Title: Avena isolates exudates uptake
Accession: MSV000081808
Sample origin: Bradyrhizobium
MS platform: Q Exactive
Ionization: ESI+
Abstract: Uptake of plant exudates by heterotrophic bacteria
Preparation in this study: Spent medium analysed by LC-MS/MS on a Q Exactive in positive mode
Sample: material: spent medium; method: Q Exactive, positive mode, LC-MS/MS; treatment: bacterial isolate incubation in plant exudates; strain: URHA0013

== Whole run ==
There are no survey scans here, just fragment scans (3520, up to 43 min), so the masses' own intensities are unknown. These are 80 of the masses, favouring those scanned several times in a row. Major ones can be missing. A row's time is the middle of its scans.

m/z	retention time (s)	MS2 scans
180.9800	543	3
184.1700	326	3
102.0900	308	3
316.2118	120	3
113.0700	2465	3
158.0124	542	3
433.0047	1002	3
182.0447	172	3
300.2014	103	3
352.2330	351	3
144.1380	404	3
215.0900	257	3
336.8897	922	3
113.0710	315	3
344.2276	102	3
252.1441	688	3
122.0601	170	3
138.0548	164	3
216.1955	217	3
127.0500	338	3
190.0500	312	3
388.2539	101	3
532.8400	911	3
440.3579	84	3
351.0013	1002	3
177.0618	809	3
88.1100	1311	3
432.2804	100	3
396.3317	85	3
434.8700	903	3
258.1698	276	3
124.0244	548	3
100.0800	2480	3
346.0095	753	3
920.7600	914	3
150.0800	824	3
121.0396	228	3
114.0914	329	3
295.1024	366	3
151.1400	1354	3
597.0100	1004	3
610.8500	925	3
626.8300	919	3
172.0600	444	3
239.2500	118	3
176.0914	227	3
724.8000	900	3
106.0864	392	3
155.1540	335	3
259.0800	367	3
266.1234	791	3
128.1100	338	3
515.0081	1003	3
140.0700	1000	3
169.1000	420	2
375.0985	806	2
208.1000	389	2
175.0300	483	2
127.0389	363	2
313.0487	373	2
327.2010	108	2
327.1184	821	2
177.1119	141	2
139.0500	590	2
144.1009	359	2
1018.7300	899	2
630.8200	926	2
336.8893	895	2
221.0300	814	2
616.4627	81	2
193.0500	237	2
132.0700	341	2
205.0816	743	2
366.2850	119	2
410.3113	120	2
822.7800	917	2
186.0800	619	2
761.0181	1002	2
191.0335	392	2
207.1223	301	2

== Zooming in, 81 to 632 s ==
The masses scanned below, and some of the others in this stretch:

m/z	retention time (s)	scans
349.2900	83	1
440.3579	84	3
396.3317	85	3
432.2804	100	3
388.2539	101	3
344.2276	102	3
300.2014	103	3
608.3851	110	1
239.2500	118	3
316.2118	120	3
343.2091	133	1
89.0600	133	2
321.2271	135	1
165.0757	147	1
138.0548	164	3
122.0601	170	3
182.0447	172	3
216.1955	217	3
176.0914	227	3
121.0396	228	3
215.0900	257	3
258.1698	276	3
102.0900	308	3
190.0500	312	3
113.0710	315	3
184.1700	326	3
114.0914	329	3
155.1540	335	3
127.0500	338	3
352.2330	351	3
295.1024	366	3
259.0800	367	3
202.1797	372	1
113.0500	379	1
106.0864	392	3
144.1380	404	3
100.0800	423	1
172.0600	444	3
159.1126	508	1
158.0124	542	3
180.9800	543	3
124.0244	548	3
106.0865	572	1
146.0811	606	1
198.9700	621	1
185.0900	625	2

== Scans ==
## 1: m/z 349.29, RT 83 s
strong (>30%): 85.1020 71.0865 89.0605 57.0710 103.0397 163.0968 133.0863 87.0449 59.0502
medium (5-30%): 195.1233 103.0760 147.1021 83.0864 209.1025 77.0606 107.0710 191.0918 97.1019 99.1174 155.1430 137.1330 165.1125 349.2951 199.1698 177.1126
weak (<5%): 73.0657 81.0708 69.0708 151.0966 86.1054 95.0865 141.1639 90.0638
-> Small ions: 137.1330 C10H17+, 107.0710 C4H11O3+, 103.0760 C5H11O2+, 103.0397 C4H7O3+, 99.1174 C7H15+, 97.1019 C7H13+, 89.0605 C4H9O2+, 87.0449 C4H7O2+, 85.1020 C6H13+, 83.0864 C6H11+, 77.0606 C3H9O2+, 71.0865 C5H11+, 59.0502 C3H7O+, 57.0710 C4H9+. No formula scored well. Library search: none.

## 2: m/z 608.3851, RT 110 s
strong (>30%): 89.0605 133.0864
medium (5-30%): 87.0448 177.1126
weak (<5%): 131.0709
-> Small ions: 89.0605 C4H9O2+, 87.0448 C4H7O2+. No formula scored well. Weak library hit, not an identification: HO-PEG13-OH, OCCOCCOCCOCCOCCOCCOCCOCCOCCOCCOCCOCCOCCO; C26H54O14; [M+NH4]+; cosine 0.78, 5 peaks.

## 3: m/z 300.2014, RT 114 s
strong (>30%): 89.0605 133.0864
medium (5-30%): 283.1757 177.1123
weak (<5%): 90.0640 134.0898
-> Tentative: Hexaethylene glycol (C12H26O7, [M+NH4]+), OCCOCCOCCOCCOCCOCCO, or a close isomer. Class: Organooxygen compounds.
Fragment ions: m/z 133.0864 C6H13O3+ | m/z 89.0605 C4H9O2+

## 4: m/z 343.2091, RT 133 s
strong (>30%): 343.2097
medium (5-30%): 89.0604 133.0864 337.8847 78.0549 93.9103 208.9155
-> Small ions: 89.0604 C4H9O2+, 78.0549 C2H8NO2+. No formula scored well. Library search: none.

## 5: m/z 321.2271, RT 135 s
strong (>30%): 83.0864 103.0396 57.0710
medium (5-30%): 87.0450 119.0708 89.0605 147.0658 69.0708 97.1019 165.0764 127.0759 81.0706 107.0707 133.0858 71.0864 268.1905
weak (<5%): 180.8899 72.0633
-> Small ions: 119.0708 C5H11O3+, 107.0707 C4H11O3+, 103.0396 C4H7O3+, 97.1019 C7H13+, 89.0605 C4H9O2+, 87.0450 C4H7O2+, 83.0864 C6H11+, 81.0706 C6H9+, 71.0864 C5H11+, 69.0708 C5H9+, 57.0710 C4H9+. No formula scored well. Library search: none.

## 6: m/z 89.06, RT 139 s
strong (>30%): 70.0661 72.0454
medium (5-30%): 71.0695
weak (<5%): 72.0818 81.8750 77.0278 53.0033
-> No formula scored well. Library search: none.

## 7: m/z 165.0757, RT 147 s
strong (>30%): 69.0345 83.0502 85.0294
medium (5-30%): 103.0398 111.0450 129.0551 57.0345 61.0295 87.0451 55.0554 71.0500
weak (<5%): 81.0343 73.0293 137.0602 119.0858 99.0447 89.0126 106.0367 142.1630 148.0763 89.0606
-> C6H14O6, [M+H-H2O]+: Mannitol or an isomer (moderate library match). OCC(O)C(O)C(O)C(O)CO. Compound class: Organic oxygen compounds > Organooxygen compounds.
Fragment ions: m/z 129.0551 C6H9O3+ (loss of 2 H2O) | m/z 111.0450 C6H7O2+ (loss of 3 H2O) | m/z 103.0398 C4H7O3+ (loss of C2H6O2) | m/z 99.0447 C5H7O2+ | m/z 87.0451 C4H7O2+ (loss of C2H6O3) | m/z 85.0294 C4H5O2+ | m/z 83.0502 C5H7O+ | m/z 81.0343 C5H5O+ | m/z 73.0293 C3H5O2+ (loss of C3H8O3) | m/z 71.0500 C4H7O+ (loss of C2H6O4) | m/z 69.0345 C4H5O+ | m/z 61.0295 C2H5O2+ | m/z 57.0345 C3H5O+ | m/z 55.0554 C4H7+

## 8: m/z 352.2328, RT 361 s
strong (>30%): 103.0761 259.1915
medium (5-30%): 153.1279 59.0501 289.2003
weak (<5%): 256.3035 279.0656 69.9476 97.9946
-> Small ions: 103.0761 C5H11O2+, 59.0501 C3H7O+. No formula scored well. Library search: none.

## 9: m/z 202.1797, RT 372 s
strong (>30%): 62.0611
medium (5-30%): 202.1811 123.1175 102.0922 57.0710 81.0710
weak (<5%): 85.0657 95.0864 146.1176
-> [M+H]+ of C11H23NO2. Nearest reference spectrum 4-Hydroxy-1-(2-hydroxyethyl)-2,2,6,6-tetramethylpiperidine, CC1(C)CC(O)CC(C)(C)N1CCO; the fit is partial, so an isomer is as likely.
Fragment ions: m/z 202.1811 precursor | m/z 146.1176 C7H16NO2+ (loss of C4H8) | m/z 123.1175 C9H15+ | m/z 102.0922 C5H12NO+ | m/z 95.0864 C7H11+ | m/z 85.0657 C5H9O+ | m/z 81.0710 C6H9+ | m/z 62.0611 C2H8NO+ | m/z 57.0710 C4H9+

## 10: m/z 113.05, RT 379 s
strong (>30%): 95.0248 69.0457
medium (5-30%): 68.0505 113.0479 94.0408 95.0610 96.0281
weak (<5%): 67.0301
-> Small ions: 68.0505 C4H6N+. No formula scored well. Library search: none.

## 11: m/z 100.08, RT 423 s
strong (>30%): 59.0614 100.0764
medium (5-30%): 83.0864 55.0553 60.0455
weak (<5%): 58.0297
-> No formula scored well. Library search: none.

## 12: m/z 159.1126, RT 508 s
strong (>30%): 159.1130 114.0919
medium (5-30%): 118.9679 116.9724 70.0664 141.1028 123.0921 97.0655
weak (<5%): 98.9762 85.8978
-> Small ions: 97.0655 C6H9O+. No formula scored well. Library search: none.

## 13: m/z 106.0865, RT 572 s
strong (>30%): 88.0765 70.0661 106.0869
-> Small ions: 88.0765 C4H10NO+. No formula scored well. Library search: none.

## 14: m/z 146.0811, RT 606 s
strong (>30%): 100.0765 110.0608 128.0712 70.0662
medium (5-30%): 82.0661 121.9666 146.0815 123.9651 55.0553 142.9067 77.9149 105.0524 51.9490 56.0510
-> Tentative: 1-hydroxypiperidine-2-carboxylic acid (C6H11NO3, [M+H]+), O=C(O)C1CCCCN1O, or a close isomer. Class: Organic acids and derivatives / Carboxylic acids and derivatives.
Fragment ions: m/z 146.0815 precursor | m/z 128.0712 C6H10NO2+ (loss of H2O) | m/z 110.0608 C6H8NO+ (loss of 2 H2O) | m/z 100.0765 C5H10NO+ (loss of CH2O2) | m/z 82.0661 C5H8N+ (loss of CH2O2 + H2O) | m/z 70.0662 C4H8N+ (loss of C2H4O3) | m/z 55.0553 C4H7+ (loss of C2H5NO3)

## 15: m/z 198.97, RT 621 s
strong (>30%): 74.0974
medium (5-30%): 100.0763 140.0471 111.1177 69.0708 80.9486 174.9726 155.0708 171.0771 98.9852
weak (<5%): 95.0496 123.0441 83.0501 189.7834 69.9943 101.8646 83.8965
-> No formula scored well. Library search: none.

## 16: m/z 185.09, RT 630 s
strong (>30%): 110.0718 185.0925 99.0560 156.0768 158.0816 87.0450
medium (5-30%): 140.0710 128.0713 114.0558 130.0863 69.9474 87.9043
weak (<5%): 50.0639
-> Small ions: 156.0768 C6H10N3O2+, 87.0450 C4H7O2+. No formula scored well. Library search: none.

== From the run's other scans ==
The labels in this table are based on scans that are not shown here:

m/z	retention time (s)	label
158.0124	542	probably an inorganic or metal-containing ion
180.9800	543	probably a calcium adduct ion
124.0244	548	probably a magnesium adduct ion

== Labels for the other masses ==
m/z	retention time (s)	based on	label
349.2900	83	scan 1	unassigned
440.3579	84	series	likely a PEG-type polymer or detergent, in a series 44.026 Da apart in neutral mass
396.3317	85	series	likely a PEG-type polymer or detergent, in a series 44.026 Da apart in neutral mass
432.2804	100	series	likely a PEG-type polymer or detergent, in a series 44.026 Da apart in neutral mass
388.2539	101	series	likely a PEG-type polymer or detergent, in a series 44.026 Da apart in neutral mass
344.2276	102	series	likely a PEG-type polymer or detergent, in a series 44.026 Da apart in neutral mass
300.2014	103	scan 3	tentatively Hexaethylene glycol or an isomer, C12H26O7 [M+NH4]+, usually a lab contaminant
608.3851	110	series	likely a PEG-type polymer or detergent, in a series 44.026 Da apart in neutral mass
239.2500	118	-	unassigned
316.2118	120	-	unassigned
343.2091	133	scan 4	unassigned
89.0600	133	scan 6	unassigned
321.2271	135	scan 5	unassigned
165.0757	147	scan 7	tentatively Mannitol or an isomer, C6H14O6 [M+H-H2O]+
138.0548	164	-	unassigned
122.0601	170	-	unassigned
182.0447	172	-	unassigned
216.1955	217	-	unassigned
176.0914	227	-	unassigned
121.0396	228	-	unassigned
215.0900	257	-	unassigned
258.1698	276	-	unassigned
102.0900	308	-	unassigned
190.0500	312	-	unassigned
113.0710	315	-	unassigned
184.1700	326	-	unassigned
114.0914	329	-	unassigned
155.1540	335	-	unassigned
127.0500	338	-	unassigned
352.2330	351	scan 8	unassigned
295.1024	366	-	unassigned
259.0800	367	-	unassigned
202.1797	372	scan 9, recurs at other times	tentatively 4-Hydroxy-1-(2-hydroxyethyl)-2,2,6,6-tetramethylpiperidine or an isomer, C11H23NO2 [M+H]+, usually a lab contaminant (perhaps background, or a peak's tail)
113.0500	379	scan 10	unassigned
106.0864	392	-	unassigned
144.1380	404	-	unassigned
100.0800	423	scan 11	unassigned
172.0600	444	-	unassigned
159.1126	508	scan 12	unassigned
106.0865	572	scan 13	unassigned
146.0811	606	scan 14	tentatively 1-hydroxypiperidine-2-carboxylic acid or an isomer, C6H11NO3 [M+H]+
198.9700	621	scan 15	unassigned
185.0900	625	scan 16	unassigned